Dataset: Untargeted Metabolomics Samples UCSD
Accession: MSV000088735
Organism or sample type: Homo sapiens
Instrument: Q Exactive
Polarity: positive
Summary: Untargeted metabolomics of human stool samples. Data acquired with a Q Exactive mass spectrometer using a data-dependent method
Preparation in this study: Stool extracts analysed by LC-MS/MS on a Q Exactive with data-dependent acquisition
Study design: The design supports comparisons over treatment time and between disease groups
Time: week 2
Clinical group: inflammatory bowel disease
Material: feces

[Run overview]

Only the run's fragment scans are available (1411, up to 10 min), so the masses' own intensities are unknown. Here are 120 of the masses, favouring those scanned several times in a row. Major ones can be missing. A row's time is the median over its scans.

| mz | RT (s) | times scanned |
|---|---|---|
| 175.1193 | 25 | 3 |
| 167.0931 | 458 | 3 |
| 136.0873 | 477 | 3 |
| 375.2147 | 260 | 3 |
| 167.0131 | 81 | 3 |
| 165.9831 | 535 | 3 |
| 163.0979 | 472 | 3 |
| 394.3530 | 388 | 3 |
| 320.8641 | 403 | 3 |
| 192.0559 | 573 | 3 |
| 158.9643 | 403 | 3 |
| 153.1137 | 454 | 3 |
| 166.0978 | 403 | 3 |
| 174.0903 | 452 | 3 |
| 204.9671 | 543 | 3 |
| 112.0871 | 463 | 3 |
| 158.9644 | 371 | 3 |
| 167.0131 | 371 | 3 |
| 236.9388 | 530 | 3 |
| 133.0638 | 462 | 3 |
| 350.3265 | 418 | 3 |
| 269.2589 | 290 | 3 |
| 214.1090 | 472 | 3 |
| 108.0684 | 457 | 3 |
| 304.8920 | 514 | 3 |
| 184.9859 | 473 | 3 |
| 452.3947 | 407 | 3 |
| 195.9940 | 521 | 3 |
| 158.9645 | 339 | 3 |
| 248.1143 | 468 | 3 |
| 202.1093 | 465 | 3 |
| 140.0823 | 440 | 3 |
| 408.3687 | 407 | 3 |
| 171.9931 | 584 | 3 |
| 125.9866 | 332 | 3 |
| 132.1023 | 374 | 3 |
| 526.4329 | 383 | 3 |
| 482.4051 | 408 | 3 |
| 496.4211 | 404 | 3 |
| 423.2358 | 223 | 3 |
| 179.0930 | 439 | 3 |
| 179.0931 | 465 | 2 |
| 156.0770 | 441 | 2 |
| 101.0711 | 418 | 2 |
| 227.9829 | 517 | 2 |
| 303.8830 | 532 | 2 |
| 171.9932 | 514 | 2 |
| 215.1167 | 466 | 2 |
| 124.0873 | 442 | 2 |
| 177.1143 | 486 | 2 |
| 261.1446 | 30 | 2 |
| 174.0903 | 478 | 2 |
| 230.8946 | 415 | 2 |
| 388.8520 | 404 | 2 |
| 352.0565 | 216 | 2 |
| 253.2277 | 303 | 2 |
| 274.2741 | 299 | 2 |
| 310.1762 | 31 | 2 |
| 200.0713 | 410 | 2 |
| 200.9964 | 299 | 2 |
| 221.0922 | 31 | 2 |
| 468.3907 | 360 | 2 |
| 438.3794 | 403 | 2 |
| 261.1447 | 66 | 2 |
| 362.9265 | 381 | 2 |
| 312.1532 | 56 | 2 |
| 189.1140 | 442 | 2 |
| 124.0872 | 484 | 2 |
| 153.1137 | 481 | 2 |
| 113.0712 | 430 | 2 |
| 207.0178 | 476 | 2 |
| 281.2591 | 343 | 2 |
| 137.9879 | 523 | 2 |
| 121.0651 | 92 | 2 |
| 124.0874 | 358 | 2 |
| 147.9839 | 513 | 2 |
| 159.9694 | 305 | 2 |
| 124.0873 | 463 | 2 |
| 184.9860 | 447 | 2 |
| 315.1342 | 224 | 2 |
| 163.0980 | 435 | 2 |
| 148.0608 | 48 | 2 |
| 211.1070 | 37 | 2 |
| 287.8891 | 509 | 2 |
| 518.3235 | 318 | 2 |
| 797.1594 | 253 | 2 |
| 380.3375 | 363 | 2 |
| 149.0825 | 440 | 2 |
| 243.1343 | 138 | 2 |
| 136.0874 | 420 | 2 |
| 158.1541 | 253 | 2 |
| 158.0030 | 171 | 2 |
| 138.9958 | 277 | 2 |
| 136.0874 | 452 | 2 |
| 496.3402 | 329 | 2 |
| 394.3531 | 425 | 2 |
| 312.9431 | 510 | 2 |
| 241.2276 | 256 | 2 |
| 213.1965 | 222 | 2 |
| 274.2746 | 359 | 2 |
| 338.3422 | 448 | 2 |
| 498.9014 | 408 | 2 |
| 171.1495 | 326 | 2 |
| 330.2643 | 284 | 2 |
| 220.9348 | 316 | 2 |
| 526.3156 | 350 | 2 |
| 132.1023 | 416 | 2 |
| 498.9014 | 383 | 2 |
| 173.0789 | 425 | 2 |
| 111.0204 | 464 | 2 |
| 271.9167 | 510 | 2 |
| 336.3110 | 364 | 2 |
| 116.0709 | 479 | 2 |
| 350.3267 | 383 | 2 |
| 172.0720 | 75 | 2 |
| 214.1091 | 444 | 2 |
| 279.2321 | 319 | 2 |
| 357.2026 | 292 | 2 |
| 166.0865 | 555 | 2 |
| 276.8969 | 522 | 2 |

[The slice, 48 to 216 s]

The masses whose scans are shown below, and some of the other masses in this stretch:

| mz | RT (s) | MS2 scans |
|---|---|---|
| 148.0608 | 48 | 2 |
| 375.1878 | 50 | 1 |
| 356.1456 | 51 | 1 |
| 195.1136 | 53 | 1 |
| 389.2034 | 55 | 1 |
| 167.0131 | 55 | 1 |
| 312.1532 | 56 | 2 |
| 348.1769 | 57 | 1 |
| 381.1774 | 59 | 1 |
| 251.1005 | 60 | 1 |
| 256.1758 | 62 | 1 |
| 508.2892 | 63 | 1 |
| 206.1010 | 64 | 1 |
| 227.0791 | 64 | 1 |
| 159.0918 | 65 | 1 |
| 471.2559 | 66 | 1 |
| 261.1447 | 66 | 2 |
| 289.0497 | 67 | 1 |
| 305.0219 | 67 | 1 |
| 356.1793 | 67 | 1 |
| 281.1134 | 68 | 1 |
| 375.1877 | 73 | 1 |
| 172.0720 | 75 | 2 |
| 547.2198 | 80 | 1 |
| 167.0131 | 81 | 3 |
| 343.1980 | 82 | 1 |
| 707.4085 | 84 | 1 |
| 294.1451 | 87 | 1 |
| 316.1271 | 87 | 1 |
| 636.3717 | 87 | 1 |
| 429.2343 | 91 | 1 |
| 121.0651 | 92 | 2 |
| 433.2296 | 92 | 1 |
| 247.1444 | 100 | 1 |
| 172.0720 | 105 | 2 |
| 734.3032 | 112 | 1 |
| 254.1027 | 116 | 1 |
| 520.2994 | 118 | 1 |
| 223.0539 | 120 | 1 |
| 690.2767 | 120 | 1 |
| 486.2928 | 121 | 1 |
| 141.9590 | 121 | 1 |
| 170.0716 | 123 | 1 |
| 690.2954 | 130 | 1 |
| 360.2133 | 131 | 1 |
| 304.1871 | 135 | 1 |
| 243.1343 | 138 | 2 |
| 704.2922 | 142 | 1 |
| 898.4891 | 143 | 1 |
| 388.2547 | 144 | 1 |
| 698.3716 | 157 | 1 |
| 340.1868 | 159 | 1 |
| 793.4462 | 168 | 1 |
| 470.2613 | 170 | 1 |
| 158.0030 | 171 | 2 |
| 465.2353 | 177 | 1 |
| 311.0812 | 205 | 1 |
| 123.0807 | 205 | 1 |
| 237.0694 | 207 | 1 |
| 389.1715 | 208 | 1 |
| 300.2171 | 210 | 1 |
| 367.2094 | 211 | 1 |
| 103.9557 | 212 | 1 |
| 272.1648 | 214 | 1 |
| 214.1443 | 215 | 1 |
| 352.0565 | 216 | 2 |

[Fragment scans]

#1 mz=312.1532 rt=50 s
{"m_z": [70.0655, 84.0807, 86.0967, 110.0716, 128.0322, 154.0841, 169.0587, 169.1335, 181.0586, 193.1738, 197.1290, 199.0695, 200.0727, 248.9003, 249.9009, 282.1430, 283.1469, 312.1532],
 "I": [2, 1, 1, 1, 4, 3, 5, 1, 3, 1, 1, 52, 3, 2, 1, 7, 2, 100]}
Ion C12H23N3NaO5+, likely [M+Na]+ of C12H23N3O5; structure open.
Assigned peaks: 128.0322 C3H7NNaO3+ (loss of C9H16N2O2); 154.0841 C6H13NNaO2+ (loss of C6H10N2O3); 169.0587 C5H10N2NaO3+ (loss of C7H13NO2); 181.0586 C6H10N2NaO3+ (loss of C6H13NO2); 199.0695 C6H12N2NaO4+ (loss of C6H11NO); 282.1430 C11H21N3NaO4+ (loss of CH2O); 312.1532 C12H23N3NaO5+ precursor

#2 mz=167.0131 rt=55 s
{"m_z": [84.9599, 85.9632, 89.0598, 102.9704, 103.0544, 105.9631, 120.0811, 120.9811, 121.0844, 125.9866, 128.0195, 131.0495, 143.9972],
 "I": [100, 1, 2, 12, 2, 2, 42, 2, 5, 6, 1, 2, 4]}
Likely calcium adduct ion: CaC5H7N2O2+.

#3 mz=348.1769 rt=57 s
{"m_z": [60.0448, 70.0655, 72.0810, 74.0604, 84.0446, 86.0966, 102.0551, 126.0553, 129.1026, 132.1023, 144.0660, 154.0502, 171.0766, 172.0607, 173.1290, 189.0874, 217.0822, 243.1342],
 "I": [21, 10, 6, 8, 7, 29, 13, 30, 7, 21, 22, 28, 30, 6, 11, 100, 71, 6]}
Ion C14H26N3O7+, likely [M+H]+ of C14H25N3O7; structure open. Class: Carboxylic acids and derivatives.
Assigned peaks: 60.0448 C2H6NO+; 70.0655 C4H8N+; 72.0810 C4H10N+; 74.0604 C3H8NO+; 84.0446 C4H6NO+; 86.0966 C5H12N+; 102.0551 C4H8NO2+; 126.0553 C6H8NO2+; 129.1026 C6H13N2O+; 132.1023 C6H14NO2+; 144.0660 C6H10NO3+; 154.0502 C7H8NO3+ (loss of C7H18N2O4); 171.0766 C7H11N2O3+ (loss of C7H15NO4); 172.0607 C7H10NO4+ (loss of C7H16N2O3); 173.1290 C8H17N2O2+ (loss of C6H9NO5); 189.0874 C7H13N2O4+ (loss of C7H13NO3); 217.0822 C8H13N2O5+ (loss of C6H13NO2); 243.1342 C11H19N2O4+ (loss of C3H7NO3)
Chance of each structure for C14H25N3O7 [M+H]+: 24% Ser-Glu-Leu, CC(C)CC(NC(=O)C(CCC(=O)O)NC(=O)C(N)CO)C(=O)O; 7% Ser-Glu-Ile, CCC(C)C(NC(=O)C(CCC(=O)O)NC(=O)C(N)CO)C(=O)O; 69% not listed

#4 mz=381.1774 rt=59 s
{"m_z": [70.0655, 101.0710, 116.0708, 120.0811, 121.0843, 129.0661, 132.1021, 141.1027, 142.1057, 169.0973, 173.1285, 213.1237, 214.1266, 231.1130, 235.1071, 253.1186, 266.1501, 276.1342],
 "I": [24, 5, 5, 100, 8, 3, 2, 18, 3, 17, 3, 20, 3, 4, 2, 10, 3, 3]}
Ion formula probably C17H25N4O6+.
Assigned peaks: 70.0655 C4H8N+; 101.0710 C4H9N2O+; 116.0708 C5H10NO2+; 120.0811 C8H10N+; 141.1027 C7H13N2O+; 169.0973 C8H13N2O2+; 213.1237 C10H17N2O3+ (loss of C7H8N2O3); 253.1186 C12H17N2O4+ (loss of C5H8N2O2)
Chance of each structure for C17H24N4O6 [M+H]+: 7% Phe-Gln-Ser, NC(=O)CCC(NC(=O)C(N)Cc1ccccc1)C(=O)NC(CO)C(=O)O; 5% Gln-Phe-Ser, NC(=O)CCC(N)C(=O)NC(Cc1ccccc1)C(=O)NC(CO)C(=O)O; 88% not listed

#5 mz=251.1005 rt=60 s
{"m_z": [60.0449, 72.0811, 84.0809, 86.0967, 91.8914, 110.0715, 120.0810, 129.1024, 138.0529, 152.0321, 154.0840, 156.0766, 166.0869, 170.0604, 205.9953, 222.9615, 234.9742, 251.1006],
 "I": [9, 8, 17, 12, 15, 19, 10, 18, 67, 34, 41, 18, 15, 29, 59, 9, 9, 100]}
Ion C10H16N2NaO4+, likely [M+Na]+ of C10H16N2O4; structure open. Class: Carboxylic acids and derivatives. A better scan would help confirm this.
Assigned peaks: 60.0449 C2H6NO+ (loss of C8H10NNaO3); 72.0811 C4H10N+ (loss of C6H6NNaO4); 84.0809 C5H10N+ (loss of C5H6NNaO4); 86.0967 C5H12N+ (loss of C5H4NNaO4); 120.0810 C8H10N+ (loss of C2H6NNaO4); 129.1024 C6H13N2O+ (loss of C4H3NaO3); 138.0529 C5H9NNaO2+ (loss of C5H7NO2); 152.0321 C5H7NNaO3+ (loss of C5H9NO); 154.0840 C6H13NNaO2+ (loss of C4H3NO2); 166.0869 C9H12NO2+ (loss of CH4NNaO2); 251.1006 C10H16N2NaO4+ precursor

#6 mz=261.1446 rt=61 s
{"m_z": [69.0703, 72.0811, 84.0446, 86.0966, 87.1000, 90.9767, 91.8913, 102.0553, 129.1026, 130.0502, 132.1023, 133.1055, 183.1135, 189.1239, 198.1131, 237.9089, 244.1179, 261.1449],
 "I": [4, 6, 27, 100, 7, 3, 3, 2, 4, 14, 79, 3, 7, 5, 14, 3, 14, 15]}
Putatively gamma-Glutamylleucine (C11H20N2O5, [M+H]+): CC(C)CC(NC(=O)CCC(N)C(=O)O)C(=O)O Stereochemistry is not determined. Belongs to Organic acids and derivatives / Carboxylic acids and derivatives.
Assigned peaks: 84.0446 C4H6NO+ (loss of C7H15NO4); 86.0966 C5H12N+ (loss of C6H9NO5); 102.0553 C4H8NO2+ (loss of C7H13NO3); 130.0502 C5H8NO3+ (loss of C6H13NO2); 132.1023 C6H14NO2+ (loss of C5H7NO3); 198.1131 C10H16NO3+ (loss of CH5NO2); 244.1179 C11H18NO5+ (loss of NH3); 261.1449 C11H21N2O5+ precursor

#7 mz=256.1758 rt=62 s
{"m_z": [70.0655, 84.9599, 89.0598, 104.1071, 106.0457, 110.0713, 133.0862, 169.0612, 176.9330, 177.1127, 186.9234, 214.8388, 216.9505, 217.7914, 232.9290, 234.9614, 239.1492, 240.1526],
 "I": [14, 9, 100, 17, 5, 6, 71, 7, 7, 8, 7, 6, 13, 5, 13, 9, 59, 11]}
Tentatively pentaethylene glycol, OCCOCCOCCOCCOCCO (C10H22O6, [M+NH4]+). This ion alone may not settle the call.
Assigned peaks: 89.0598 C4H9O2+; 133.0862 C6H13O3+; 177.1127 C8H17O4+; 239.1492 C10H23O6+ (loss of NH3)

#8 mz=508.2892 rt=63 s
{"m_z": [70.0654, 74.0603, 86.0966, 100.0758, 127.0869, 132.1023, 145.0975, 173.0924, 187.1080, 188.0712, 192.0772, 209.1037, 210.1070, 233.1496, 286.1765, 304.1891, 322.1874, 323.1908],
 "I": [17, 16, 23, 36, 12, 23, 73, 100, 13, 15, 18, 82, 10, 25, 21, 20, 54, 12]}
Ion C23H38N7O6+, likely [M+H]+ of C23H37N7O6; structure open. Class: Polypeptides. A better scan would help confirm this.
Assigned peaks: 70.0654 C4H8N+; 74.0603 C3H8NO+; 86.0966 C5H12N+; 100.0758 C5H10NO+; 127.0869 C6H11N2O+; 132.1023 C6H14NO2+; 145.0975 C6H13N2O2+; 173.0924 C7H13N2O3+; 187.1080 C8H15N2O3+; 188.0712 C11H10NO2+; 192.0772 C9H10N3O2+; 209.1037 C9H13N4O2+; 233.1496 C10H21N2O4+; 286.1765 C13H24N3O4+; 304.1891 C14H22N7O+; 322.1874 C15H24N5O3+ (loss of C8H14N2O3)

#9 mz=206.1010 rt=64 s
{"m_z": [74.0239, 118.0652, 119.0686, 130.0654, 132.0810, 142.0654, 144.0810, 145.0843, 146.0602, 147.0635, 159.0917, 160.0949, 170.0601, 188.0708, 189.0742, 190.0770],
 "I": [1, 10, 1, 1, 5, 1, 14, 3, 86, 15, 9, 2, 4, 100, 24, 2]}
Likely Tryptophan, NC(Cc1c[nH]c2ccccc12)C(=O)O (C11H12N2O2, [M+H]+). Class: Indoles and derivatives. The selected precursor is its M+1 isotope peak.

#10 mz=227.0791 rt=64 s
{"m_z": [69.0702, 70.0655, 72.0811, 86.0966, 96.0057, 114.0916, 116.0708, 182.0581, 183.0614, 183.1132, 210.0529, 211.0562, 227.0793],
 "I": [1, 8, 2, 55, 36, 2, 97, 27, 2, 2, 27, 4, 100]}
Tentatively Tryptophan, NC(Cc1c[nH]c2ccccc12)C(=O)O (C11H12N2O2, [M+Na]+).
Assigned peaks: 70.0655 C4H8N+ (loss of C7H4NNaO2); 96.0057 C2H3NNaO2+ (loss of C9H9N); 116.0708 C5H10NO2+ (loss of C6H2NNa); 182.0581 C10H9NNaO+ (loss of CH3NO); 210.0529 C11H9NNaO2+ (loss of NH3); 227.0793 C11H12N2NaO2+ precursor
Chance of each structure for C11H12N2O2 [M+Na]+: 57% Tryptophan, NC(Cc1c[nH]c2ccccc12)C(=O)O; 43% not listed

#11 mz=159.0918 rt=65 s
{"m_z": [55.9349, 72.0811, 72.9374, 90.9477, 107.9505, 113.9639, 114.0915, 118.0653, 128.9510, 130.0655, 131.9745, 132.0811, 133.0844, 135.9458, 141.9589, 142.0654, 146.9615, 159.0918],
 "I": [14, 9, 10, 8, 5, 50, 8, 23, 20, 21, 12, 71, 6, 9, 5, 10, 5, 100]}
Ion formula C10H11N2+; adduct and structure open.

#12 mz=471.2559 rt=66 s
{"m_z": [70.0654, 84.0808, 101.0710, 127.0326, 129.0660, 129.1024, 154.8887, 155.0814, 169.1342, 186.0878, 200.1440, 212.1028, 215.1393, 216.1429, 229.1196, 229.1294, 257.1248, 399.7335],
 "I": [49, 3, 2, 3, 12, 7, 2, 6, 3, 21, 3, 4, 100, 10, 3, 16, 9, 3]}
Ion formula C20H35N6O7+; adduct and structure open. Class: Polypeptides.
Assigned peaks: 70.0654 C4H8N+; 129.0660 C5H9N2O2+; 129.1024 C6H13N2O+; 155.0814 C7H11N2O2+; 186.0878 C7H12N3O3+; 212.1028 C9H14N3O3+; 215.1393 C10H19N2O3+; 229.1294 C9H17N4O3+; 257.1248 C10H17N4O4+

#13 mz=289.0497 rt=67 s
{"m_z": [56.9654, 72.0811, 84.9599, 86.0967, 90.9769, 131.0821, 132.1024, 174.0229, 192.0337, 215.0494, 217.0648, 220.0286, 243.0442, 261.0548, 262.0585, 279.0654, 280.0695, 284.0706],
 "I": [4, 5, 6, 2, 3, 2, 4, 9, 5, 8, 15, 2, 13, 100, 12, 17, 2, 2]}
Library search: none. Formula candidates: C10H13N2O6S+, score 0.23. Mass differences fit CO to 261.0548, CH2O2 to 243.0442.

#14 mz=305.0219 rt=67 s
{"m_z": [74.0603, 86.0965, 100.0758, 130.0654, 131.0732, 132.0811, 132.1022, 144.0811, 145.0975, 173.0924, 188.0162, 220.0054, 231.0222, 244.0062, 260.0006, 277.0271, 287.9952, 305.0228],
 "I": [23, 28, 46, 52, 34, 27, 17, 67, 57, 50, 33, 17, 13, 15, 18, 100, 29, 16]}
Likely iron adduct ion: FeC12H13N2O4+.

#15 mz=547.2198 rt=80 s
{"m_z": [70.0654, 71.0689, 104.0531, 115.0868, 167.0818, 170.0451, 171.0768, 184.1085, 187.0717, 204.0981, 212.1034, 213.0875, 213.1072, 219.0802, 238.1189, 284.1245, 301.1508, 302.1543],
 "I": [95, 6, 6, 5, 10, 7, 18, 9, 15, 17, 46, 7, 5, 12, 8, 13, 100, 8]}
Ion C21H35N6O9S+, likely [M+H]+ of C21H34N6O9S; structure open. Class: Polypeptides.
Assigned peaks: 70.0654 C4H8N+; 104.0531 C4H10NS+; 115.0868 C5H11N2O+; 167.0818 C8H11N2O2+; 170.0451 C7H8NO4+; 171.0768 C7H11N2O3+; 184.1085 C8H14N3O2+; 187.0717 C7H11N2O4+; 204.0981 C7H14N3O4+; 212.1034 C9H14N3O3+; 213.0875 C9H13N2O4+; 238.1189 C11H16N3O3+; 284.1245 C12H18N3O5+
Chance of each structure for C21H34N6O9S [M+H]+: 14% CSCCC(NC(=O)C(N)CC(=O)O)C(=O)N1CCCC1C(=O)NC(CC(N)=O)C(=O)NC(C)C(=O)O (in silico); 3% CSCCC(N)C(=O)NC(CC(=O)O)C(=O)N1CCCC1C(=O)NC(CC(N)=O)C(=O)NC(C)C(=O)O (in silico); 83% not listed

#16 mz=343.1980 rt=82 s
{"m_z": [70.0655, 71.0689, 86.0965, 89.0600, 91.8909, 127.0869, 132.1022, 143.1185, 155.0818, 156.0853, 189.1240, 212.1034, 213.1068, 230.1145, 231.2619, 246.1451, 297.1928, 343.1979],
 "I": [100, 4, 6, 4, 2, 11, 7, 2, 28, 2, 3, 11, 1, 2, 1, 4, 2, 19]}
Ion C15H27N4O5+, likely [M+H]+ of C15H26N4O5; structure open. Class: Polypeptides.
Assigned peaks: 70.0655 C4H8N+; 86.0965 C5H12N+; 89.0600 C4H9O2+; 127.0869 C6H11N2O+; 132.1022 C6H14NO2+; 155.0818 C7H11N2O2+ (loss of C8H16N2O3); 212.1034 C9H14N3O3+ (loss of C6H13NO2); 246.1451 C10H20N3O4+ (loss of C5H7NO); 343.1979 C15H27N4O5+ precursor

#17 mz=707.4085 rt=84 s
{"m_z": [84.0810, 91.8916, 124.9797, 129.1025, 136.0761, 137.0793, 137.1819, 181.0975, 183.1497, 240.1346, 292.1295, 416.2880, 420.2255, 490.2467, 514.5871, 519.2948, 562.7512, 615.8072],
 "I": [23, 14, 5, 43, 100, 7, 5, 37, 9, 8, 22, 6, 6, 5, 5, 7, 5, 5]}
Ion C33H55N8O9+, likely [M+H]+ of C33H54N8O9; structure open. Class: Carboxylic acids and derivatives.
Assigned peaks: 84.0810 C5H10N+; 129.1025 C6H13N2O+; 136.0761 C8H10NO+; 181.0975 C9H13N2O2+; 183.1497 C10H19N2O+; 240.1346 C11H18N3O3+; 292.1295 C14H18N3O4+; 416.2880 C19H38N5O5+; 420.2255 C20H30N5O5+
Chance of each structure for C33H54N8O9 [M+H]+: 19% CC(NC(=O)C(NC(=O)C(NC(=O)C(CCCCN)NC(=O)C(CCC(N)=O)NC(=O)C(N)Cc1ccc(O)cc1)C(C)C)C(C)C)C(=O)O (in silico); 81% not listed

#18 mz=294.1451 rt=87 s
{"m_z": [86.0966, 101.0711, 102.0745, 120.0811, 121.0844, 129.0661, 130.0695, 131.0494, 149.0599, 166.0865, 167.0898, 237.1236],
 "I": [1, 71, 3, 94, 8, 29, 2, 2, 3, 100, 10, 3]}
Likely Ala-Gly-Phe, CC(N)C(=O)NCC(=O)NC(Cc1ccccc1)C(=O)O or a close isomer (C14H19N3O4, [M+H]+). Class: Polypeptides.
Assigned peaks: 101.0711 C4H9N2O+ (loss of C10H11NO3); 120.0811 C8H10N+ (loss of C6H10N2O4); 129.0661 C5H9N2O2+ (loss of C9H11NO2); 166.0865 C9H12NO2+ (loss of C5H8N2O2)

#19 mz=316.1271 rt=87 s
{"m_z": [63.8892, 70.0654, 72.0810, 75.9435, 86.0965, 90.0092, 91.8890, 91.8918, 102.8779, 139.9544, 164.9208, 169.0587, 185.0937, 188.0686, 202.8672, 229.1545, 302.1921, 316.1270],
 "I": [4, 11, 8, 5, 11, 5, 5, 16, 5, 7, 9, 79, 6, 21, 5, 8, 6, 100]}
Elutes with scan 18, and together they fit one molecule, C14H19N3O4, as [M+H]+ there and [M+Na]+ here. The ion is then C14H19N3NaO4+.
Assigned peaks: 70.0654 C4H8N+; 72.0810 C4H10N+; 86.0965 C5H12N+; 90.0092 C4N3+; 169.0587 C5H10N2NaO3+ (loss of C9H9NO); 185.0937 C11H14NaO+ (loss of C3H5N3O3); 188.0686 C9H11NNaO2+ (loss of C5H8N2O2); 316.1270 C14H19N3NaO4+ precursor

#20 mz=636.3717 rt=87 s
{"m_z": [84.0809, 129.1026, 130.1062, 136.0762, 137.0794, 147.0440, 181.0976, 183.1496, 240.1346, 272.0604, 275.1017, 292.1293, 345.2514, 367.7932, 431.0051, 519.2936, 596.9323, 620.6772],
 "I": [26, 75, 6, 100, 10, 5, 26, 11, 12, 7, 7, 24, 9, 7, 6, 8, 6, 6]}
Ion C30H50N7O8+, likely [M+H]+ of C30H49N7O8; structure open. Class: Carboxylic acids and derivatives.
Assigned peaks: 84.0809 C5H10N+; 129.1026 C6H13N2O+; 136.0762 C8H10NO+; 147.0440 C9H7O2+; 181.0976 C9H13N2O2+; 183.1496 C10H19N2O+; 240.1346 C11H18N3O3+; 292.1293 C14H18N3O4+; 519.2936 C25H39N6O6+ (loss of C5H11NO2)
Chance of each structure for C30H49N7O8 [M+H]+: 22% CC(C)C(NC(=O)C(NC(=O)C(CCCCN)NC(=O)C(CCC(N)=O)NC(=O)C(N)Cc1ccc(O)cc1)C(C)C)C(=O)O (in silico); 78% not listed

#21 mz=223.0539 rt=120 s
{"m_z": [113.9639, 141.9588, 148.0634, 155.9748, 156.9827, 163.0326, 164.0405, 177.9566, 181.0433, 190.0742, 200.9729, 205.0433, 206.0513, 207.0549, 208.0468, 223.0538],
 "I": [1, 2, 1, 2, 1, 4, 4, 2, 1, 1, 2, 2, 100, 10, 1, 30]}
Ion formula probably C10H11N2O2S+. The call may need more than this one scan.
Assigned peaks: 163.0326 C8H7N2S+ (loss of C2H4O2); 206.0513 C10H10N2OS+•; 223.0538 C10H11N2O2S+ precursor
Chance of each structure for C10H10N2O2S [M+H]+: 12% N-(3-oxo-4H-1,4-benzothiazin-6-yl)acetamide, CC(=O)Nc1ccc2c(c1)NC(=O)CS2; 6% CC(=O)Nc1ccc2c(c1)SCC(=O)N2 (in silico); 82% not listed

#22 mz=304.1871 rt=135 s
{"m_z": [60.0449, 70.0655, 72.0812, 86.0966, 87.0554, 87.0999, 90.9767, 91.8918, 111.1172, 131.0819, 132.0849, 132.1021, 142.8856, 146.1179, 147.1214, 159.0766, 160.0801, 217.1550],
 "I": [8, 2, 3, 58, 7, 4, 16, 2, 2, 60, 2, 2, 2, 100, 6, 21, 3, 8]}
Ion C13H26N3O5+, likely [M+H]+ of C13H25N3O5; structure open. Class: Polypeptides.
Assigned peaks: 60.0449 C2H6NO+; 86.0966 C5H12N+; 87.0554 C3H7N2O+; 131.0819 C5H11N2O2+ (loss of C8H15NO3); 146.1179 C7H16NO2+ (loss of C6H10N2O3); 159.0766 C6H11N2O3+ (loss of C7H15NO2); 217.1550 C10H21N2O3+ (loss of C3H5NO2)

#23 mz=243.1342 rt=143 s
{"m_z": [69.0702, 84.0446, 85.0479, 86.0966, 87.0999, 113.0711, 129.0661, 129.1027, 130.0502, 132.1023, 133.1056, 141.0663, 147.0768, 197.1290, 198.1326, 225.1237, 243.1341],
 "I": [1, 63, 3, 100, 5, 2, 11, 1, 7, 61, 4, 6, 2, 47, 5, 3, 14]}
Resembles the [M+H]+ spectrum of Pyroglutamylvaline (CC(C)C(NC(=O)C1CCC(=O)N1)C(=O)O, m/z 229.1183); the precursor differs by +CH2. So [M+H]+ of C11H18N2O4. Likely change: one more CH2 (methylated form or homolog). The link is tentative.
Assigned peaks: 69.0702 C5H9+ (loss of C6H10N2O4); 84.0446 C4H6NO+ (loss of C7H13NO3); 86.0966 C5H12N+ (loss of C6H7NO4); 129.0661 C5H9N2O2+ (loss of C6H10O2); 132.1023 C6H14NO2+ (loss of C5H5NO2); 197.1290 C10H17N2O2+ (loss of CH2O2); 225.1237 C11H17N2O3+ (loss of H2O); 243.1341 C11H19N2O4+ precursor

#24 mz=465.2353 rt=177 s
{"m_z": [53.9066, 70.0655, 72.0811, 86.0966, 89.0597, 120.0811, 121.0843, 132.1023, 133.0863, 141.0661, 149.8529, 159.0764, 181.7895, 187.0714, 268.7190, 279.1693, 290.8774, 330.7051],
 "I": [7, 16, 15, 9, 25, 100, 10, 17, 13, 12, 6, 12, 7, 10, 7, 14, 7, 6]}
Ion C22H33N4O7+, likely [M+H]+ of C22H32N4O7; structure open. Class: Polypeptides. A better scan would help confirm this.
Assigned peaks: 70.0655 C4H8N+; 72.0811 C4H10N+; 86.0966 C5H12N+; 89.0597 C4H9O2+; 120.0811 C8H10N+; 132.1023 C6H14NO2+; 133.0863 C6H13O3+; 141.0661 C6H9N2O2+; 159.0764 C6H11N2O3+; 187.0714 C7H11N2O4+
Chance of each structure for C22H32N4O7 [M+H]+: 13% CC(C)CC(NC(=O)CN)C(=O)NC(Cc1ccccc1)C(=O)NC(CCC(=O)O)C(=O)O (in silico); 3% CCC(C)C(NC(=O)CN)C(=O)NC(Cc1ccccc1)C(=O)NC(CCC(=O)O)C(=O)O (in silico); 84% not listed

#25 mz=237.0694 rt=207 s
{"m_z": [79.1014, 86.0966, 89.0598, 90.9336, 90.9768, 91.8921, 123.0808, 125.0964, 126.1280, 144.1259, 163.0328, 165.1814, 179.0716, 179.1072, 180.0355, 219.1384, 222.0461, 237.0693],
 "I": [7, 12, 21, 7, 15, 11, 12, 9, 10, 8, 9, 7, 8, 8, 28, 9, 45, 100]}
Ion C11H13N2O2S+, likely [M+H]+ of C11H12N2O2S; structure open.

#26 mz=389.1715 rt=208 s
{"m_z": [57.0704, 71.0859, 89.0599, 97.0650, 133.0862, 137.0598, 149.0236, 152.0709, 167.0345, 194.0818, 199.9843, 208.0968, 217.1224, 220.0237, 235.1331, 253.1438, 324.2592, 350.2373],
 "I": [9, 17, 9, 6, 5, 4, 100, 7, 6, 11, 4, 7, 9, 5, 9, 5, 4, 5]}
Ion formula probably C20H25N2O6+.
Assigned peaks: 57.0704 C4H9+; 71.0859 C5H11+; 89.0599 C4H9O2+; 97.0650 C6H9O+; 133.0862 C6H13O3+; 137.0598 C8H9O2+; 149.0236 C8H5O3+; 152.0709 C8H10NO2+; 167.0345 C8H7O4+; 194.0818 C10H12NO3+ (loss of C10H13NO3); 208.0968 C11H14NO3+ (loss of C9H11NO3); 217.1224 C14H17O2+ (loss of C6H8N2O4); 220.0237 C10H6NO5+ (loss of C10H19NO); 235.1331 C14H19O3+ (loss of C6H6N2O3); 253.1438 C14H21O4+ (loss of C6H4N2O2)

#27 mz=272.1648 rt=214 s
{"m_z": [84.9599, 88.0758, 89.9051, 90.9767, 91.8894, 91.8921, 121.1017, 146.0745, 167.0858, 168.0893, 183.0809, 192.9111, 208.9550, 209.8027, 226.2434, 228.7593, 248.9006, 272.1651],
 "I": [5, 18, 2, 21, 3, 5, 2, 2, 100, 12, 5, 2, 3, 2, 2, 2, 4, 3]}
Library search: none. Formula candidates: C17H22NO2+, score 0.33. Fragments with one fitting formula: 88.0758 C4H10NO+.

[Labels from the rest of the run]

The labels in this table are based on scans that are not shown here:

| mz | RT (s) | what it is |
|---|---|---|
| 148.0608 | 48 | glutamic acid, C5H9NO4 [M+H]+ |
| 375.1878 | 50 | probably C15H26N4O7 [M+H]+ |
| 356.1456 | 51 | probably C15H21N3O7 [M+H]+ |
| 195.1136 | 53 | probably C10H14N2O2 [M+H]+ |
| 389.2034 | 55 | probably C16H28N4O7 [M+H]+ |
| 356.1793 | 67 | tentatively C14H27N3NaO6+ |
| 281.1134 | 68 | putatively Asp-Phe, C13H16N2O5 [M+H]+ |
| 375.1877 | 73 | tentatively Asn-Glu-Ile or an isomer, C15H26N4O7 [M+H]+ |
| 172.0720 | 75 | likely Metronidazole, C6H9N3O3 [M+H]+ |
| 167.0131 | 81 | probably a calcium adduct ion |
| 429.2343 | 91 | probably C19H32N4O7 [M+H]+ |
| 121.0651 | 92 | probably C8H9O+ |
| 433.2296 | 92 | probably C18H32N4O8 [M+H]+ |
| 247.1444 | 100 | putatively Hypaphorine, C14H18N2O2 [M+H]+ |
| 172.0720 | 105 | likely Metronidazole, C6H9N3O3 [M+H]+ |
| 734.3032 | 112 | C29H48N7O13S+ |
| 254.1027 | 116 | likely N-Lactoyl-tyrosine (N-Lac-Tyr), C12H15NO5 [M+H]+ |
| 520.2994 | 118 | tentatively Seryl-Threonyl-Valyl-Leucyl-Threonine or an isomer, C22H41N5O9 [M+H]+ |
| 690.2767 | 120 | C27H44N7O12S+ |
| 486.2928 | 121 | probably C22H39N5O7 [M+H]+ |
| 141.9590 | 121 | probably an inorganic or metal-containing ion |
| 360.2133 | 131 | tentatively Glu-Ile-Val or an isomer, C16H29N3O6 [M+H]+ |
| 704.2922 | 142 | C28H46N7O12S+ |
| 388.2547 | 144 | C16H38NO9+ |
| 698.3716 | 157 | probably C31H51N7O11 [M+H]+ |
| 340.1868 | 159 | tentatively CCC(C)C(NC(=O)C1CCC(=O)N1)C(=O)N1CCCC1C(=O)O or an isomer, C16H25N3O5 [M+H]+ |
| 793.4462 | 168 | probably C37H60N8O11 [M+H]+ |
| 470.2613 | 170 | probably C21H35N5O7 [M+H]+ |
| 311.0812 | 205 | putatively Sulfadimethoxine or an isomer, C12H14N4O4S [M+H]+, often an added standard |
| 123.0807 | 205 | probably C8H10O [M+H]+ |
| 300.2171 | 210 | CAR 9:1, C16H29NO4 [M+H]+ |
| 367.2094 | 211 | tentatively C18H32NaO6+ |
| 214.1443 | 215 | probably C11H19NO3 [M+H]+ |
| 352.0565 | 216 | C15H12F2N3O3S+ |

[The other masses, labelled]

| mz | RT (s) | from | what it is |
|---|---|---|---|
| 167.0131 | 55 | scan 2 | probably a calcium adduct ion |
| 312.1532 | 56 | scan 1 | probably C12H23N3O5 [M+Na]+ |
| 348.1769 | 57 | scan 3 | probably C14H25N3O7 [M+H]+ |
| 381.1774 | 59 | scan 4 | tentatively C17H25N4O6+ |
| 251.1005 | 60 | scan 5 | probably C10H16N2O4 [M+Na]+ |
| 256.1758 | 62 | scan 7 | tentatively pentaethylene glycol, C10H22O6 [M+NH4]+, usually a lab contaminant |
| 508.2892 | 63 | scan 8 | probably C23H37N7O6 [M+H]+ |
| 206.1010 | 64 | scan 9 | perhaps an isotope peak of C11H13N2O2+ |
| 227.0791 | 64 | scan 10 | tentatively Tryptophan, C11H12N2O2 [M+Na]+ |
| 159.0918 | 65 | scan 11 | probably C10H11N2+ |
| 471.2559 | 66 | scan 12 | C20H35N6O7+ |
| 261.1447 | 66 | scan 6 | putatively gamma-Glutamylleucine or an isomer, C11H20N2O5 [M+H]+ |
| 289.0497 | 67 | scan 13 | no label |
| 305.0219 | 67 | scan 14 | probably an iron adduct ion |
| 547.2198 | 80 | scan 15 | probably C21H34N6O9S [M+H]+ |
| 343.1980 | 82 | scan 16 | probably C15H26N4O5 [M+H]+ |
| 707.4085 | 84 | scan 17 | probably C33H54N8O9 [M+H]+ |
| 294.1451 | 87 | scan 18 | likely Ala-Gly-Phe or an isomer, C14H19N3O4 [M+H]+ |
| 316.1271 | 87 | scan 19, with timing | probably [M+Na]+ of the molecule that gives 294.1451 (likely Ala-Gly-Phe or an isomer) |
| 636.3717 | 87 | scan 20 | probably C30H49N7O8 [M+H]+ |
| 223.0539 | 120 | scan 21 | tentatively C10H11N2O2S+ |
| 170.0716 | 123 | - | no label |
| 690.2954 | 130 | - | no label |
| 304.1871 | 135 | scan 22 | probably C13H25N3O5 [M+H]+ |
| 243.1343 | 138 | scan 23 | probably C11H18N2O4 [M+H]+ |
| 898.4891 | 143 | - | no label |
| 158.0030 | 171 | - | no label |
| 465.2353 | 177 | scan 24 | probably C22H32N4O7 [M+H]+ |
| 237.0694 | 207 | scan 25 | probably C11H12N2O2S [M+H]+ |
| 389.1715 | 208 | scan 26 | tentatively C20H25N2O6+ |
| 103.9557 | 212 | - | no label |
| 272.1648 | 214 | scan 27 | no label |

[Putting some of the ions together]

- At 87 s, 2 masses probably come from one molecule, likely Ala-Gly-Phe or an isomer (C14H19N3O4): 294.1451 [M+H]+ and 316.1271 [M+Na]+.